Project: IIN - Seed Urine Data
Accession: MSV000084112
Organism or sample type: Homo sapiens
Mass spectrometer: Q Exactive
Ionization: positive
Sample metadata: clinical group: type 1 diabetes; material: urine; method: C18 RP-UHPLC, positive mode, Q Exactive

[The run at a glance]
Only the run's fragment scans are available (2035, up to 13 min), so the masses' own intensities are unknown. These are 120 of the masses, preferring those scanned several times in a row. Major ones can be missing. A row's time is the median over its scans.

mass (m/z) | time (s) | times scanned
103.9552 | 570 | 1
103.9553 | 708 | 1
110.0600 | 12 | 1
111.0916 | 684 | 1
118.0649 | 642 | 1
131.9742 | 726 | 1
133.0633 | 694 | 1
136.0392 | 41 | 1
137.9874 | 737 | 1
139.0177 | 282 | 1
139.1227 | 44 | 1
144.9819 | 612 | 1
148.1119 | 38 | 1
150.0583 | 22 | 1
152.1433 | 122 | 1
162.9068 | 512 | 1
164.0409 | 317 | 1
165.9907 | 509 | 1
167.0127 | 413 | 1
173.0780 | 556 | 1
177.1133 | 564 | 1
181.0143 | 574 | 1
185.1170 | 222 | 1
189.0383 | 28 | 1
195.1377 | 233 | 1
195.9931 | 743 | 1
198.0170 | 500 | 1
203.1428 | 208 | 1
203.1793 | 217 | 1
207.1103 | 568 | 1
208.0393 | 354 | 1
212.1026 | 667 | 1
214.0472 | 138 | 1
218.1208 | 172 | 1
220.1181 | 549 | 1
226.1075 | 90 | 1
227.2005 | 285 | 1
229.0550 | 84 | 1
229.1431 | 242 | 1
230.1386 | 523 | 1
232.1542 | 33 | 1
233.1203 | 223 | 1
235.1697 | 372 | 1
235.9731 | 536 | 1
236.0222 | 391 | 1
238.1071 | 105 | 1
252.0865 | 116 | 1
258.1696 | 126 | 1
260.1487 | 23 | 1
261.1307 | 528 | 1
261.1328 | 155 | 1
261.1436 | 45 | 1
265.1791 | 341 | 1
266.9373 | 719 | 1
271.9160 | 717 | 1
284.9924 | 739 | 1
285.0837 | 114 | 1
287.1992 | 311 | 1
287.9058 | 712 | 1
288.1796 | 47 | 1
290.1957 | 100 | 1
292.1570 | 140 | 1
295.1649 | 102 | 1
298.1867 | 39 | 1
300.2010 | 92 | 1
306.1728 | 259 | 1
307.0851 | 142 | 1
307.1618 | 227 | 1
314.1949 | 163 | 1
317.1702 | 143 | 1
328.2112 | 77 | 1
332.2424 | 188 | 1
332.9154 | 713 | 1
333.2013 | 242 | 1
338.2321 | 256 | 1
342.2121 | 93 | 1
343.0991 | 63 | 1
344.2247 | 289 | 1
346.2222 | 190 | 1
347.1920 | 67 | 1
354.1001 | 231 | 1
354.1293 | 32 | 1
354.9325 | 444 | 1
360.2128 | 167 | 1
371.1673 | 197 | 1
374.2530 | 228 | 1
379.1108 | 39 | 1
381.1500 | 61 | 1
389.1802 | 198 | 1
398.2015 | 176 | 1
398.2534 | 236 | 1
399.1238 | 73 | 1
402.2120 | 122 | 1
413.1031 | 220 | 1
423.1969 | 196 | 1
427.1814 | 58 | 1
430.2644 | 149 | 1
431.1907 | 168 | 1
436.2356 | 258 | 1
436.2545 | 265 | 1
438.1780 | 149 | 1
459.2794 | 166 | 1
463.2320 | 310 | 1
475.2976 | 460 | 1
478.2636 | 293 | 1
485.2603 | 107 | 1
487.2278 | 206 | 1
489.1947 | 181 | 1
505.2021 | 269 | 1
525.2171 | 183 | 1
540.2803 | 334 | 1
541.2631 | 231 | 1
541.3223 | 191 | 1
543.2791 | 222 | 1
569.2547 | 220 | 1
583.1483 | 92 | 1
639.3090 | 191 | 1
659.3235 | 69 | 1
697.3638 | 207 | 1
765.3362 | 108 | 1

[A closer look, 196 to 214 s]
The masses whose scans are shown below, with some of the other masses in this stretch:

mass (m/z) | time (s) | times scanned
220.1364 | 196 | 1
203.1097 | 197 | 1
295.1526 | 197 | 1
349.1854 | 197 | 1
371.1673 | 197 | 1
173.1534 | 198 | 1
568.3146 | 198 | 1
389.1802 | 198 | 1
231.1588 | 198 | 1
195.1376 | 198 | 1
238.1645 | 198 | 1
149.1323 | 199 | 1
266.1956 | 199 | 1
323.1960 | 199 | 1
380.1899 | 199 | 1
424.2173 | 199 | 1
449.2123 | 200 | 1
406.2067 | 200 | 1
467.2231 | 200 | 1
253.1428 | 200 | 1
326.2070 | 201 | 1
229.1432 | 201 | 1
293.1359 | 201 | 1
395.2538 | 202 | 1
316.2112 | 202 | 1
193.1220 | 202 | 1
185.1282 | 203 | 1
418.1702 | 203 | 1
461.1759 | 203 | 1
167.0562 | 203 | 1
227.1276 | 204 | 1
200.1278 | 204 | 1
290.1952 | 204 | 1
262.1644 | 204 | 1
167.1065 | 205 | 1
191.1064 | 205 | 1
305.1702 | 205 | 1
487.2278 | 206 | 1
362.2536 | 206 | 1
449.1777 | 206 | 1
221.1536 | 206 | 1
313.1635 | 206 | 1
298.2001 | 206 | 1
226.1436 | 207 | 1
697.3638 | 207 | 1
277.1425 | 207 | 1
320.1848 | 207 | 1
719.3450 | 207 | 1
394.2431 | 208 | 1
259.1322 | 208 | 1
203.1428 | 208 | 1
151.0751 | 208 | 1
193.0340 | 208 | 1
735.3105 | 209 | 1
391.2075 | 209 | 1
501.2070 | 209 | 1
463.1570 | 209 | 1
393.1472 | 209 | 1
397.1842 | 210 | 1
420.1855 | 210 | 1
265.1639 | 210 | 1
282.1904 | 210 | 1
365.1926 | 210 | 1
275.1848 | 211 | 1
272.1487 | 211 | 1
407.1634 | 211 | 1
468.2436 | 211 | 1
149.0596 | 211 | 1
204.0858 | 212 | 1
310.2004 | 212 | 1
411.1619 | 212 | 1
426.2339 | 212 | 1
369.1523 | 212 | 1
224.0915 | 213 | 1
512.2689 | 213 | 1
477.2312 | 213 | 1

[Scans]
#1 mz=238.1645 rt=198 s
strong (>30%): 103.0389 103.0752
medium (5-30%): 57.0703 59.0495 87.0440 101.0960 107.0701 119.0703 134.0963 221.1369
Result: C10H24NO5+; most likely C10H20O5 as [M+NH4]+. No structure assigned. Confidence 0.90. Class: Carboxylic acids and derivatives.
Possible structures for C10H20O5 [M+NH4]+ (probability):
- 2-[2-(2-butoxyethoxy)ethoxy]acetic acid, CCCCOCCOCCOCC(=O)O (42%)
- none of these (58%)
Peak formulas, by exact mass:
- m/z 57.0703 C4H9+
- m/z 59.0495 C3H7O+
- m/z 87.0440 C4H7O2+
- m/z 101.0960 C6H13O+
- m/z 103.0389 C4H7O3+
- m/z 103.0752 C5H11O2+
- m/z 107.0701 C4H11O3+
- m/z 119.0703 C5H11O3+

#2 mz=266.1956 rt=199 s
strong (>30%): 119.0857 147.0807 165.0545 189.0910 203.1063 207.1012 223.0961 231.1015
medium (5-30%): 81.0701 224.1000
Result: Best ion formula, uncertain: C12H28NO5+. This ion alone may not settle the call. Some main peaks are unassigned, so the spectrum may be mixed.

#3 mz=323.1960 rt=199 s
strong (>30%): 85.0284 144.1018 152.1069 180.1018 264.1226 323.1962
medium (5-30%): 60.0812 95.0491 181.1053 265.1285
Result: Composition C17H27N2O4+; not identified further. Confidence 0.99.
Peak formulas, by exact mass:
- m/z 60.0812 C3H10N+
- m/z 85.0284 C4H5O2+
- m/z 95.0491 C6H7O+
- m/z 144.1018 C7H14NO2+
- m/z 152.1069 C9H14NO+
- m/z 180.1018 C10H14NO2+
- m/z 264.1226 C14H18NO4+
- m/z 323.1962 C17H27N2O4+ precursor

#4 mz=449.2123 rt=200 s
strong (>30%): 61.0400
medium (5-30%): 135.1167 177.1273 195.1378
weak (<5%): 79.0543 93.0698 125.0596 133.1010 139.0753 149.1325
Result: Best ion formula, uncertain: C19H33N2O10+. This ion alone may not settle the call. Confidence 0.71.
Peak formulas, by exact mass:
- m/z 125.0596 C7H9O2+
- m/z 135.1167 C10H15+
- m/z 177.1273 C12H17O+
- m/z 195.1378 C12H19O2+

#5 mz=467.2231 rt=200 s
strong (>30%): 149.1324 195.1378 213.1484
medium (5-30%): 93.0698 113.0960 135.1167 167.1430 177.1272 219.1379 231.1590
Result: Best ion formula, uncertain: C19H35N2O11+. Confidence 0.77.
Peak formulas, by exact mass:
- m/z 93.0698 C7H9+
- m/z 113.0960 C7H13O+
- m/z 135.1167 C10H15+
- m/z 149.1324 C11H17+
- m/z 167.1430 C11H19O+
- m/z 177.1272 C12H17O+
- m/z 195.1378 C12H19O2+
- m/z 213.1484 C12H21O3+
- m/z 219.1379 C14H19O2+
- m/z 231.1590 C12H23O4+

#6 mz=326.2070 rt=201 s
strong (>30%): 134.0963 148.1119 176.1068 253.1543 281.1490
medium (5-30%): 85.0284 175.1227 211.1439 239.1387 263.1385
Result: Best ion formula, uncertain: C16H28N3O4+. Confidence 0.59.
Peak formulas, by exact mass:
- m/z 85.0284 C4H5O2+
- m/z 134.0963 C9H12N+
- m/z 148.1119 C10H14N+
- m/z 175.1227 C11H15N2+
- m/z 176.1068 C11H14NO+
- m/z 211.1439 C11H19N2O2+
- m/z 239.1387 C12H19N2O3+
- m/z 253.1543 C13H21N2O3+
- m/z 263.1385 C14H19N2O3+
- m/z 281.1490 C14H21N2O4+

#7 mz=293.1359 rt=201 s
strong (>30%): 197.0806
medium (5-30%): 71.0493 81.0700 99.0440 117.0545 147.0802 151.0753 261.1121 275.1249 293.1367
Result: Best ion formula, uncertain: C14H22NaO5+. This ion alone may not settle the call. Confidence 0.65.
Peak formulas, by exact mass:
- m/z 71.0493 C4H7O+
- m/z 81.0700 C6H9+
- m/z 99.0440 C5H7O2+
- m/z 117.0545 C5H9O3+
- m/z 147.0802 C10H11O+
- m/z 151.0753 C9H11O2+
- m/z 197.0806 C10H13O4+
- m/z 275.1249 C14H20NaO4+
- m/z 293.1367 C14H22NaO5+ precursor

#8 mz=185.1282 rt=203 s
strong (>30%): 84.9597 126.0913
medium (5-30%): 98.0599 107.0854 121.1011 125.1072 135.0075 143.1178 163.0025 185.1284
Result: C9H17N2O2+; most likely C9H16N2O2 as [M+H]+. No structure assigned. Confidence 0.75.
Possible structures for C9H16N2O2 [M+H]+ (probability):
- N-[3-(2-oxopyrrolidin-1-yl)propyl]acetamide, CC(=O)NCCCN1CCCC1=O (46%)
- none of these (54%)
Peak formulas, by exact mass:
- m/z 98.0599 C5H8NO+
- m/z 107.0854 C8H11+
- m/z 125.1072 C7H13N2+
- m/z 126.0913 C7H12NO+
- m/z 143.1178 C7H15N2O+
- m/z 185.1284 C9H17N2O2+ precursor

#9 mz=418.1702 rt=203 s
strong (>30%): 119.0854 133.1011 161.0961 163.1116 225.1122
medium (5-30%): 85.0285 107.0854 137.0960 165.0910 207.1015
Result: C18H28NO10+; most likely C18H24O10 as [M+NH4]+. No structure assigned. Confidence 0.99.
Peak formulas, by exact mass:
- m/z 85.0285 C4H5O2+
- m/z 107.0854 C8H11+
- m/z 119.0854 C9H11+
- m/z 133.1011 C10H13+
- m/z 137.0960 C9H13O+
- m/z 161.0961 C11H13O+
- m/z 163.1116 C11H15O+
- m/z 165.0910 C10H13O2+
- m/z 207.1015 C12H15O3+
- m/z 225.1122 C12H17O4+

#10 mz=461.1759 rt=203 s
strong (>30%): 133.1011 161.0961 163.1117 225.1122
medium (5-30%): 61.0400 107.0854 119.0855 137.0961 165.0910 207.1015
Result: Candidate ion formulas, none certain: C19H29N2O11+, score 0.84. The first would be C19H28N2O11 as [M+H]+. Under C19H29N2O11+: fragment formulas: 225.1122 C12H17O4+, 207.1015 C12H15O3+, 165.0910 C10H13O2+, 163.1117 C11H15O+, 161.0961 C11H13O+, 137.0961 C9H13O+, 133.1011 C10H13+, 119.0855 C9H11+, 107.0854 C8H11+. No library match.

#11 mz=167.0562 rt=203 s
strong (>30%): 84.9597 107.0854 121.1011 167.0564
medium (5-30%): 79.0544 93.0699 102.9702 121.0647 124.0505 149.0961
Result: C6H7N4O2+; most likely C6H6N4O2 as [M+H]+. No structure assigned. Some main peaks are unassigned, so the spectrum may be mixed.

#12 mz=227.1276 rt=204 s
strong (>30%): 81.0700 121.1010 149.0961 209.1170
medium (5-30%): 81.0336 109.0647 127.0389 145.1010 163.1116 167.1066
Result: Level 3: related to the [M+H-H2O]+ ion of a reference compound, CC(=O)CCCCC(=O)CCCCC(=O)O, with +O (+15.9949 Da). That gives C12H19O4+. The scaffold is a hypothesis.
Peak formulas, by exact mass:
- m/z 81.0336 C5H5O+
- m/z 81.0700 C6H9+
- m/z 109.0647 C7H9O+
- m/z 121.1010 C9H13+
- m/z 127.0389 C6H7O3+
- m/z 149.0961 C10H13O+
- m/z 163.1116 C11H15O+
- m/z 167.1066 C10H15O2+
- m/z 209.1170 C12H17O3+

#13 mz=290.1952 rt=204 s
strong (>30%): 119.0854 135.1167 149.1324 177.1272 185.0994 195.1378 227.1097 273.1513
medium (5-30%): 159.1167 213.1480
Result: By mass alone: 159.1167 C12H15+, 149.1324 C11H17+, 135.1167 C10H15+, 119.0854 C9H11+. No confident formula. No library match.

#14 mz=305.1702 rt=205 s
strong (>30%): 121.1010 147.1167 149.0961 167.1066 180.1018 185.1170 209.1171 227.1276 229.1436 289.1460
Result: Candidate ion formulas, none certain: C13H25N2O6+, score 0.54. The first would be C13H24N2O6 as [M+H]+. Under C13H25N2O6+: fragments: 229.1436 C12H21O4+, 227.1276 C12H19O4+, 209.1171 C12H17O3+, 185.1170 C10H17O3+, 180.1018 C10H14NO2+, 167.1066 C10H15O2+, 149.0961 C10H13O+, 147.1167 C11H15+, 121.1010 C9H13+. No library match.

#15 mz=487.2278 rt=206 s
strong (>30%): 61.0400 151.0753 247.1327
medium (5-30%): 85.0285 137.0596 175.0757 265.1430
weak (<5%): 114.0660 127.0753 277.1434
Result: Best ion formula, uncertain: C22H35N2O10+. This ion alone may not settle the call. Confidence 0.52.
Peak formulas, by exact mass:
- m/z 85.0285 C4H5O2+
- m/z 127.0753 C7H11O2+
- m/z 137.0596 C8H9O2+
- m/z 151.0753 C9H11O2+
- m/z 175.0757 C11H11O2+
- m/z 247.1327 C15H19O3+
- m/z 265.1430 C15H21O4+
- m/z 277.1434 C16H21O4+

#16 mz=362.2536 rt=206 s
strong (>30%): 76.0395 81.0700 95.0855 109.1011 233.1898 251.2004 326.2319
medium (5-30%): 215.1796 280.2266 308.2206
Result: C18H36NO6+; most likely C18H35NO6 as [M+H]+. No structure assigned. Confidence 0.99. Class: Carboxylic acids and derivatives.
Possible structures for C18H35NO6 [M+H]+ (probability):
- O=C(O)CNC(=O)CCCCCCCC(O)C(O)CCCCCCO (in silico) (16%)
- none of these (84%)
Peak formulas, by exact mass:
- m/z 76.0395 C2H6NO2+
- m/z 81.0700 C6H9+
- m/z 95.0855 C7H11+
- m/z 109.1011 C8H13+
- m/z 215.1796 C16H23+
- m/z 233.1898 C16H25O+
- m/z 251.2004 C16H27O2+
- m/z 280.2266 C17H30NO2+
- m/z 326.2319 C18H32NO4+

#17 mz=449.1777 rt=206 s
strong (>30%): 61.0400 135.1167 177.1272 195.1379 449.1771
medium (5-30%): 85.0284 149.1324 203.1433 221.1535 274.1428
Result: Best ion formula, uncertain: C21H30NaO9+. This ion alone may not settle the call. Confidence 0.79.
Peak formulas, by exact mass:
- m/z 85.0284 C4H5O2+
- m/z 135.1167 C10H15+
- m/z 149.1324 C11H17+
- m/z 177.1272 C12H17O+
- m/z 195.1379 C12H19O2+
- m/z 203.1433 C14H19O+
- m/z 221.1535 C14H21O2+
- m/z 449.1771 C21H30NaO9+ precursor

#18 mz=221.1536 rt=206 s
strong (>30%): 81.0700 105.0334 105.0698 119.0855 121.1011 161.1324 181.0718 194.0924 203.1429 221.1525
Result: Composition C14H21O2+; not identified further. Confidence 1.00.
Peak formulas, by exact mass:
- m/z 81.0700 C6H9+
- m/z 105.0334 C7H5O+
- m/z 105.0698 C8H9+
- m/z 119.0855 C9H11+
- m/z 121.1011 C9H13+
- m/z 161.1324 C12H17+
- m/z 203.1429 C14H19O+
- m/z 221.1525 C14H21O2+ precursor

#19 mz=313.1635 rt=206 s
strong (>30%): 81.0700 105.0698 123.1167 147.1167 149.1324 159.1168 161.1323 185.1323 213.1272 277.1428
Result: Best ion formula, uncertain: C16H25O6+. Confidence 0.79.
Peak formulas, by exact mass:
- m/z 81.0700 C6H9+
- m/z 105.0698 C8H9+
- m/z 123.1167 C9H15+
- m/z 147.1167 C11H15+
- m/z 149.1324 C11H17+
- m/z 159.1168 C12H15+
- m/z 161.1323 C12H17+
- m/z 185.1323 C14H17+
- m/z 213.1272 C15H17O+
- m/z 277.1428 C16H21O4+

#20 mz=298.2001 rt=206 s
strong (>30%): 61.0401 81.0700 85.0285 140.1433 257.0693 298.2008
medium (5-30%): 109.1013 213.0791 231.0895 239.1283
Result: [M+H]+ of CAR 9:2, C16H27NO4 (rule-based lipid annotation).
Peak formulas, by exact mass:
- m/z 81.0700 C6H9+
- m/z 85.0285 C4H5O2+
- m/z 109.1013 C8H13+
- m/z 140.1433 C9H18N+
- m/z 239.1283 C13H19O4+
- m/z 298.2008 C16H28NO4+ precursor

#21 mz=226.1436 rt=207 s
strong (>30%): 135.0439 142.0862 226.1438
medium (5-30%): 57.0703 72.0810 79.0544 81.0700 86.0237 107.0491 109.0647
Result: Composition C12H20NO3+; not identified further. Confidence 0.99.
Peak formulas, by exact mass:
- m/z 57.0703 C4H9+
- m/z 72.0810 C4H10N+
- m/z 79.0544 C6H7+
- m/z 81.0700 C6H9+
- m/z 86.0237 C3H4NO2+
- m/z 107.0491 C7H7O+
- m/z 109.0647 C7H9O+
- m/z 142.0862 C7H12NO2+
- m/z 226.1438 C12H20NO3+ precursor

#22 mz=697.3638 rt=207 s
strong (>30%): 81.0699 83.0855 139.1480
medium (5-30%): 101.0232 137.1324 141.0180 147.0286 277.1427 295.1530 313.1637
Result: Best ion formula, uncertain: C32H57O16+. Confidence 0.53.
Peak formulas, by exact mass:
- m/z 81.0699 C6H9+
- m/z 83.0855 C6H11+
- m/z 101.0232 C4H5O3+
- m/z 137.1324 C10H17+
- m/z 139.1480 C10H19+
- m/z 141.0180 C6H5O4+
- m/z 147.0286 C5H7O5+
- m/z 277.1427 C16H21O4+
- m/z 295.1530 C16H23O5+
- m/z 313.1637 C16H25O6+

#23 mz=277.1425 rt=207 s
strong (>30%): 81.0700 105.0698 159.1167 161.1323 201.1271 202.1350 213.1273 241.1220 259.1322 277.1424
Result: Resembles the [M+H]+ spectrum of Damsin (C=C1C(=O)OC2C1CCC(C)C1CCC(=O)C12C, m/z 249.1485); the precursor differs by +CO. Ion C16H21O4+, neutral C16H20O4. The link is tentative.
Peak formulas, by exact mass:
- m/z 81.0700 C6H9+
- m/z 105.0698 C8H9+
- m/z 159.1167 C12H15+
- m/z 161.1323 C12H17+
- m/z 213.1273 C15H17O+
- m/z 241.1220 C16H17O2+
- m/z 259.1322 C16H19O3+
- m/z 277.1424 C16H21O4+ precursor

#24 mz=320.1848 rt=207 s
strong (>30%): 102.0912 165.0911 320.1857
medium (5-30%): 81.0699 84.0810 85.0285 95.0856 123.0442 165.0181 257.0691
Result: C18H26NO4+; most likely C18H25NO4 as [M+H]+. No structure assigned. Confidence 0.90.
Peak formulas, by exact mass:
- m/z 81.0699 C6H9+
- m/z 84.0810 C5H10N+
- m/z 85.0285 C4H5O2+
- m/z 95.0856 C7H11+
- m/z 102.0912 C5H12NO+
- m/z 123.0442 C7H7O2+
- m/z 165.0181 C8H5O4+
- m/z 165.0911 C10H13O2+
- m/z 320.1857 C18H26NO4+ precursor

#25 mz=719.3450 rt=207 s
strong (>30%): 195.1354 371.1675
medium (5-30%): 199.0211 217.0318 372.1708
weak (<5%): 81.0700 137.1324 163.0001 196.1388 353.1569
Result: Composition C32H56NaO16+; not identified further. Confidence 0.98.
Peak formulas, by exact mass:
- m/z 195.1354 C10H20NaO2+
- m/z 199.0211 C6H8NaO6+
- m/z 217.0318 C6H10NaO7+
- m/z 371.1675 C16H28NaO8+

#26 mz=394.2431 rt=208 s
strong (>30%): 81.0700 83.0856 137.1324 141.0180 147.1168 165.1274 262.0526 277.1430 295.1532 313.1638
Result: Composition C18H36NO8+; not identified further. Confidence 0.94.
Peak formulas, by exact mass:
- m/z 81.0700 C6H9+
- m/z 83.0856 C6H11+
- m/z 137.1324 C10H17+
- m/z 141.0180 C6H5O4+
- m/z 147.1168 C11H15+
- m/z 165.1274 C11H17O+
- m/z 277.1430 C16H21O4+
- m/z 295.1532 C16H23O5+
- m/z 313.1638 C16H25O6+

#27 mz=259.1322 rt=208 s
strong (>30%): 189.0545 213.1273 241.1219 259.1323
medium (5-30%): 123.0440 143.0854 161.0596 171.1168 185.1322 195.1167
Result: Comes out with scan 23, and together they fit one molecule, C16H20O4, as [M+H]+ there and [M+H-H2O]+ here. So this ion is probably C16H19O3+.
Peak formulas, by exact mass:
- m/z 123.0440 C7H7O2+
- m/z 143.0854 C11H11+
- m/z 161.0596 C10H9O2+
- m/z 171.1168 C13H15+
- m/z 185.1322 C14H17+
- m/z 189.0545 C11H9O3+
- m/z 195.1167 C15H15+
- m/z 213.1273 C15H17O+
- m/z 241.1219 C16H17O2+
- m/z 259.1323 C16H19O3+ precursor

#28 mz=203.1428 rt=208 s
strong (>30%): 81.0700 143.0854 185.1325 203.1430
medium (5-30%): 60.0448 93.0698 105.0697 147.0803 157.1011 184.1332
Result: Composition C14H19O+; not identified further. Confidence 1.00.
Peak formulas, by exact mass:
- m/z 81.0700 C6H9+
- m/z 93.0698 C7H9+
- m/z 105.0697 C8H9+
- m/z 143.0854 C11H11+
- m/z 147.0803 C10H11O+
- m/z 157.1011 C12H13+
- m/z 185.1325 C14H17+
- m/z 203.1430 C14H19O+ precursor

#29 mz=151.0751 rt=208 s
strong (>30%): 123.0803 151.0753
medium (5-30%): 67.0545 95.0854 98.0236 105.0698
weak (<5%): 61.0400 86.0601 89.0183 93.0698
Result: Composition C9H11O2+; not identified further. Confidence 0.99.
Peak formulas, by exact mass:
- m/z 67.0545 C5H7+
- m/z 93.0698 C7H9+
- m/z 95.0854 C7H11+
- m/z 105.0698 C8H9+
- m/z 123.0803 C8H11O+
- m/z 151.0753 C9H11O2+ precursor

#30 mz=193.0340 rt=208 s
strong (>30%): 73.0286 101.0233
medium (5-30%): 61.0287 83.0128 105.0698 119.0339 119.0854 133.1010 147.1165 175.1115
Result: C6H9O7+; most likely C6H8O7 as [M+H]+. No structure assigned. Confidence 0.81.
Possible structures for C6H8O7 [M+H]+ (probability):
- Glucaro-1,4-lactone, O=C1OC(C(O)C(=O)O)C(O)C1O (25%)
- 2,5-didehydro-gluconic acid, O=C(O)C(=O)C(O)C(O)C(=O)CO (6%)
- O=C(O)C1(O)OC(CO)C(O)C1=O (6%)
- Isocitric acid, O=C(O)CC(C(=O)O)C(O)C(=O)O (3%)
- none of these (60%)
Peak formulas, by exact mass:
- m/z 61.0287 C2H5O2+
- m/z 73.0286 C3H5O2+
- m/z 83.0128 C4H3O2+
- m/z 101.0233 C4H5O3+
- m/z 119.0339 C4H7O4+

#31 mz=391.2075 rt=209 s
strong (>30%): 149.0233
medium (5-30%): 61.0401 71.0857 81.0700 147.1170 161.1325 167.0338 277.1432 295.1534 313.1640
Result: By mass alone: 161.1325 C12H17+, 147.1170 C11H15+, 81.0700 C6H9+, 71.0857 C5H11+. No confident formula. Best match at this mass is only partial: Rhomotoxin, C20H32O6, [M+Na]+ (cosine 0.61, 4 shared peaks).

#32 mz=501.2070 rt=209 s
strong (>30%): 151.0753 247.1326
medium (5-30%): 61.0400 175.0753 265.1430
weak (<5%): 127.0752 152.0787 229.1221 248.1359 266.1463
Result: Candidate ion formulas, none certain: C22H33N2O11+, score 0.55. Under C22H33N2O11+: fragments: 265.1430 C15H21O4+, 247.1326 C15H19O3+, 175.0753 C11H11O2+, 151.0753 C9H11O2+. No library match.

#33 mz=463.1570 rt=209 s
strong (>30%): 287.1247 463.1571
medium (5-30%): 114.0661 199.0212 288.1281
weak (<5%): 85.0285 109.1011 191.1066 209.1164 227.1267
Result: C21H28NaO10+; most likely C21H28O10 as [M+Na]+. No structure assigned. Confidence 0.95.
Peak formulas, by exact mass:
- m/z 85.0285 C4H5O2+
- m/z 109.1011 C8H13+
- m/z 199.0212 C6H8NaO6+
- m/z 287.1247 C15H20NaO4+
- m/z 463.1571 C21H28NaO10+ precursor

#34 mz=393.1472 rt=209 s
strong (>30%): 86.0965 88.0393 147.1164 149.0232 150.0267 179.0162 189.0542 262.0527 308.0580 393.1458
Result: C19H25N2O5S+; most likely C19H24N2O5S as [M+H]+. No structure assigned. A better scan would help confirm this. Confidence 0.75.
Peak formulas, by exact mass:
- m/z 86.0965 C5H12N+
- m/z 88.0393 C3H6NO2+
- m/z 147.1164 C11H15+
- m/z 149.0232 C8H5O3+
- m/z 179.0162 C9H7O2S+
- m/z 189.0542 C11H9O3+
- m/z 262.0527 C13H12NO3S+
- m/z 308.0580 C14H14NO5S+
- m/z 393.1458 C19H25N2O5S+ precursor

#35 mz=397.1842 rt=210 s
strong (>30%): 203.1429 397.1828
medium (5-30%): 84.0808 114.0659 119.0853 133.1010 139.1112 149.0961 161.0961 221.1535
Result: Mass differences fit C6H8O6 to 221.1535. By mass alone: 149.0961 C10H13O+, 139.1112 C9H15O+, 133.1010 C10H13+, 119.0853 C9H11+, 114.0659 C4H8N3O+, 84.0808 C5H10N+. No confident formula. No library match.

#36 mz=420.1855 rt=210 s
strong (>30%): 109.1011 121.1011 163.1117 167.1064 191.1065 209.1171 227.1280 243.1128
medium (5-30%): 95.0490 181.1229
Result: C18H30NO10+; most likely C18H26O10 as [M+NH4]+. No structure assigned. Confidence 0.96.
Peak formulas, by exact mass:
- m/z 95.0490 C6H7O+
- m/z 109.1011 C8H13+
- m/z 121.1011 C9H13+
- m/z 163.1117 C11H15O+
- m/z 167.1064 C10H15O2+
- m/z 181.1229 C11H17O2+
- m/z 191.1065 C12H15O2+
- m/z 209.1171 C12H17O3+
- m/z 227.1280 C12H19O4+

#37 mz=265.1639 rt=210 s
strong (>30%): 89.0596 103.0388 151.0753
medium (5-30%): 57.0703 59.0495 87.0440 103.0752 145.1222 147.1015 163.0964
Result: C12H25O6+; most likely C12H24O6 as [M+H]+. No structure assigned. Confidence 0.94. Class: Carboxylic acids and derivatives.
Peak formulas, by exact mass:
- m/z 57.0703 C4H9+
- m/z 59.0495 C3H7O+
- m/z 87.0440 C4H7O2+
- m/z 89.0596 C4H9O2+
- m/z 103.0388 C4H7O3+
- m/z 103.0752 C5H11O2+
- m/z 145.1222 C8H17O2+
- m/z 147.1015 C7H15O3+
- m/z 151.0753 C9H11O2+
- m/z 163.0964 C7H15O4+

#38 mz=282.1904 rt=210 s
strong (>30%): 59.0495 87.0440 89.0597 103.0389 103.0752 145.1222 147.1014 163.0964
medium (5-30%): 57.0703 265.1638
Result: Comes out with scan 37, and the two masses fit one molecule, C12H24O6, as [M+H]+ there and [M+NH4]+ here. Tentatively 2-[2-[2-(2-butoxyethoxy)ethoxy]ethoxy]acetic acid, CCCCOCCOCCOCCOCC(=O)O (C12H24O6, [M+NH4]+). Confidence 0.51. Class: Carboxylic acids and derivatives.
Possible structures for C12H24O6 [M+NH4]+ (probability):
- 2-[2-[2-(2-butoxyethoxy)ethoxy]ethoxy]acetic acid, CCCCOCCOCCOCCOCC(=O)O (51%)
- none of these (49%)
Peak formulas, by exact mass:
- m/z 57.0703 C4H9+
- m/z 59.0495 C3H7O+
- m/z 87.0440 C4H7O2+
- m/z 89.0597 C4H9O2+
- m/z 103.0389 C4H7O3+
- m/z 103.0752 C5H11O2+
- m/z 145.1222 C8H17O2+
- m/z 147.1014 C7H15O3+
- m/z 163.0964 C7H15O4+
- m/z 265.1638 C12H25O6+

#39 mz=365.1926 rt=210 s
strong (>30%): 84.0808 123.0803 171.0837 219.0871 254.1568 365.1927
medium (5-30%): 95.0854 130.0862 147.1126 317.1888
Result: C16H33N2O3S2+; most likely C16H32N2O3S2 as [M+H]+. No structure assigned. Confidence 0.78. Class: Carboxylic acids and derivatives.
Possible structures for C16H32N2O3S2 [M+H]+ (probability):
- CSCCC(CCCCC(=O)NCCCCC(N)C(=O)O)SC (in silico) (18%)
- none of these (82%)
Peak formulas, by exact mass:
- m/z 84.0808 C5H10N+
- m/z 95.0854 C7H11+
- m/z 123.0803 C8H11O+
- m/z 130.0862 C6H12NO2+
- m/z 147.1126 C6H15N2O2+
- m/z 171.0837 C9H15OS+
- m/z 219.0871 C10H19OS2+
- m/z 254.1568 C14H24NOS+
- m/z 317.1888 C15H29N2O3S+
- m/z 365.1927 C16H33N2O3S2+ precursor

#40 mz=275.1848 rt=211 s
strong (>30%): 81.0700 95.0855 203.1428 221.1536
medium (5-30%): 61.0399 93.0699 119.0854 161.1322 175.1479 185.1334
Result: C14H27O5+; most likely C14H26O5 as [M+H]+. No structure assigned. Confidence 0.96.
Peak formulas, by exact mass:
- m/z 81.0700 C6H9+
- m/z 93.0699 C7H9+
- m/z 95.0855 C7H11+
- m/z 119.0854 C9H11+
- m/z 161.1322 C12H17+
- m/z 175.1479 C13H19+
- m/z 203.1428 C14H19O+
- m/z 221.1536 C14H21O2+

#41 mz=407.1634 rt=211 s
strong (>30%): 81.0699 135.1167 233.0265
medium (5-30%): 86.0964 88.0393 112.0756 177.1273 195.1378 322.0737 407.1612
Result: C20H27N2O5S+; most likely C20H26N2O5S as [M+H]+. No structure assigned. Confidence 0.90. Class: Carboxylic acids and derivatives. A better scan would help confirm this.
Peak formulas, by exact mass:
- m/z 81.0699 C6H9+
- m/z 86.0964 C5H12N+
- m/z 88.0393 C3H6NO2+
- m/z 112.0756 C6H10NO+
- m/z 135.1167 C10H15+
- m/z 177.1273 C12H17O+
- m/z 195.1378 C12H19O2+
- m/z 233.0265 C12H9O3S+
- m/z 322.0737 C15H16NO5S+
- m/z 407.1612 C20H27N2O5S+ precursor

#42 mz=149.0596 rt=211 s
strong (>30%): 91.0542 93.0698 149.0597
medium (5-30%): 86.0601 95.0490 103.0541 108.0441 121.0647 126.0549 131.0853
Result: Composition C9H9O2+; not identified further. Confidence 0.99.
Peak formulas, by exact mass:
- m/z 91.0542 C7H7+
- m/z 93.0698 C7H9+
- m/z 95.0490 C6H7O+
- m/z 103.0541 C8H7+
- m/z 121.0647 C8H9O+
- m/z 149.0597 C9H9O2+ precursor

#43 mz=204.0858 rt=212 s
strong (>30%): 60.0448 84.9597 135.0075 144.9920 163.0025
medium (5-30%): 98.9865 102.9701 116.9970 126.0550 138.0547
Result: Best ion formula, uncertain: C8H14NO5+. Some main peaks are unassigned, so the spectrum may be mixed.

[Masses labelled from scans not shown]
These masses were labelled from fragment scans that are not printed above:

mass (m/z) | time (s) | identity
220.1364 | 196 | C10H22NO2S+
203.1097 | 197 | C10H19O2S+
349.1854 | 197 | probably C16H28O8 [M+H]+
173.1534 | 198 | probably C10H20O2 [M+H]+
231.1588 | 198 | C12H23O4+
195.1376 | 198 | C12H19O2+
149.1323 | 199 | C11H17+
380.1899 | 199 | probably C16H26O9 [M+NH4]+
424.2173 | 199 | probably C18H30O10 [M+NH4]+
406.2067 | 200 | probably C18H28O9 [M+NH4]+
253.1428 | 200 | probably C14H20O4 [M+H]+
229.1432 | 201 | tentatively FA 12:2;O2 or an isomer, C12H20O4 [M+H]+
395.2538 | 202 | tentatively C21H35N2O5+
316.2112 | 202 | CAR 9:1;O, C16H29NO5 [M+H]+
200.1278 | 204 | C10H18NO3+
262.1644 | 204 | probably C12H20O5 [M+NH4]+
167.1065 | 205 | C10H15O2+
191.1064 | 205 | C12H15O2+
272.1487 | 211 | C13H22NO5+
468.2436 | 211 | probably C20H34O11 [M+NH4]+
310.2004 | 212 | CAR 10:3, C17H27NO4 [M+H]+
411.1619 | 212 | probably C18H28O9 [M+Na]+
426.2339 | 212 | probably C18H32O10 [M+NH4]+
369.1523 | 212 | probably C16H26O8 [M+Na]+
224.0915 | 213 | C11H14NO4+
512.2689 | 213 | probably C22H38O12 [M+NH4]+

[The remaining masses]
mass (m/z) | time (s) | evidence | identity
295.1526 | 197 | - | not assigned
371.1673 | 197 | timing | probably [M+Na]+ of the molecule that gives 349.1854 (C16H28O8)
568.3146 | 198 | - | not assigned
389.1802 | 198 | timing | probably [M+H-H2O]+ of the molecule that gives 424.2173 (C18H30O10)
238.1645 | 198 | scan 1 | probably C10H20O5 [M+NH4]+
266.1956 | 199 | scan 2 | tentatively C12H28NO5+ (the spectrum may be mixed)
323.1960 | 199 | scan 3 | C17H27N2O4+
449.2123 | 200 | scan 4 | tentatively C19H33N2O10+
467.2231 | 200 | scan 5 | tentatively C19H35N2O11+
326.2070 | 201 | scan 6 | tentatively C16H28N3O4+
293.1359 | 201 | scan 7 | tentatively C14H22NaO5+
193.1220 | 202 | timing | probably [M+H-2H2O]+ of the molecule that gives 229.1432 (tentatively FA 12:2;O2 or an isomer)
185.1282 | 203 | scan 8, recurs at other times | probably C9H16N2O2 [M+H]+ (perhaps background, or a peak's tail)
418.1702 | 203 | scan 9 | probably C18H24O10 [M+NH4]+
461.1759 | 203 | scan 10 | not assigned
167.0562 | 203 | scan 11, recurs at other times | probably C6H6N4O2 [M+H]+ (the spectrum may be mixed) (perhaps background, or a peak's tail)
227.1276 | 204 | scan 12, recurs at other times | C12H19O4+ (perhaps background, or a peak's tail)
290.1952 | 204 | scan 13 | not assigned
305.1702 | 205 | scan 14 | not assigned
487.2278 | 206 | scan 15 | tentatively C22H35N2O10+
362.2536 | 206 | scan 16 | probably C18H35NO6 [M+H]+
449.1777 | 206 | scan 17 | tentatively C21H30NaO9+
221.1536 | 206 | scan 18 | C14H21O2+
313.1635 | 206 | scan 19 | tentatively C16H25O6+
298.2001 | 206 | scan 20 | CAR 9:2, C16H27NO4 [M+H]+
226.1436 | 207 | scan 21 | C12H20NO3+
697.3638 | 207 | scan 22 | tentatively C32H57O16+
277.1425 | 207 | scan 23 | probably C16H20O4 [M+H]+
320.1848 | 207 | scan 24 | probably C18H25NO4 [M+H]+
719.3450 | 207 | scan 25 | C32H56NaO16+
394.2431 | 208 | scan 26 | C18H36NO8+
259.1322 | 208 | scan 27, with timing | probably [M+H-H2O]+ of the molecule that gives 277.1425 (C16H20O4)
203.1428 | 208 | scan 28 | C14H19O+
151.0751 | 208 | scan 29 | C9H11O2+
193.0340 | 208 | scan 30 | probably C6H8O7 [M+H]+
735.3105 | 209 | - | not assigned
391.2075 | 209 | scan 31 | not assigned
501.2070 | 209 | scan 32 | not assigned
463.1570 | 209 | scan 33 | probably C21H28O10 [M+Na]+
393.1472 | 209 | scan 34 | probably C19H24N2O5S [M+H]+
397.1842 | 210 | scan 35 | not assigned
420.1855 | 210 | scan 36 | probably C18H26O10 [M+NH4]+
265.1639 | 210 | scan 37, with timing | probably [M+H]+ of the molecule that gives 282.1904 (C12H24O6), usually a lab contaminant
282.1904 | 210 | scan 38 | tentatively 2-[2-[2-(2-butoxyethoxy)ethoxy]ethoxy]acetic acid, C12H24O6 [M+NH4]+, usually a lab contaminant
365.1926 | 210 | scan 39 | probably C16H32N2O3S2 [M+H]+
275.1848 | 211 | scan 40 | probably C14H26O5 [M+H]+
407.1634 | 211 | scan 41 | probably C20H26N2O5S [M+H]+
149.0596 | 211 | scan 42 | C9H9O2+
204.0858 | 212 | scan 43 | tentatively C8H14NO5+ (the spectrum may be mixed)
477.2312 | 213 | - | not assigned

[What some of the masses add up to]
- At 197 s, 2 masses probably come from one molecule, C16H28O8: 349.1854 [M+H]+ and 371.1673 [M+Na]+.
- At 199 s, 2 masses probably come from one molecule, C18H30O10: 424.2173 [M+NH4]+ and 389.1802 [M+H-H2O]+.
- At 201 s, 2 masses probably come from one molecule, tentatively FA 12:2;O2 or an isomer (C12H20O4): 229.1432 [M+H]+ and 193.1220 [M+H-2H2O]+.
- At 207 s, 2 masses probably come from one molecule, C16H20O4: 277.1425 [M+H]+ and 259.1322 [M+H-H2O]+.
- At 210 s, 2 masses probably come from one molecule, tentatively 2-[2-[2-(2-butoxyethoxy)ethoxy]ethoxy]acetic acid (C12H24O6), usually a lab contaminant: 282.1904 [M+NH4]+ and 265.1639 [M+H]+.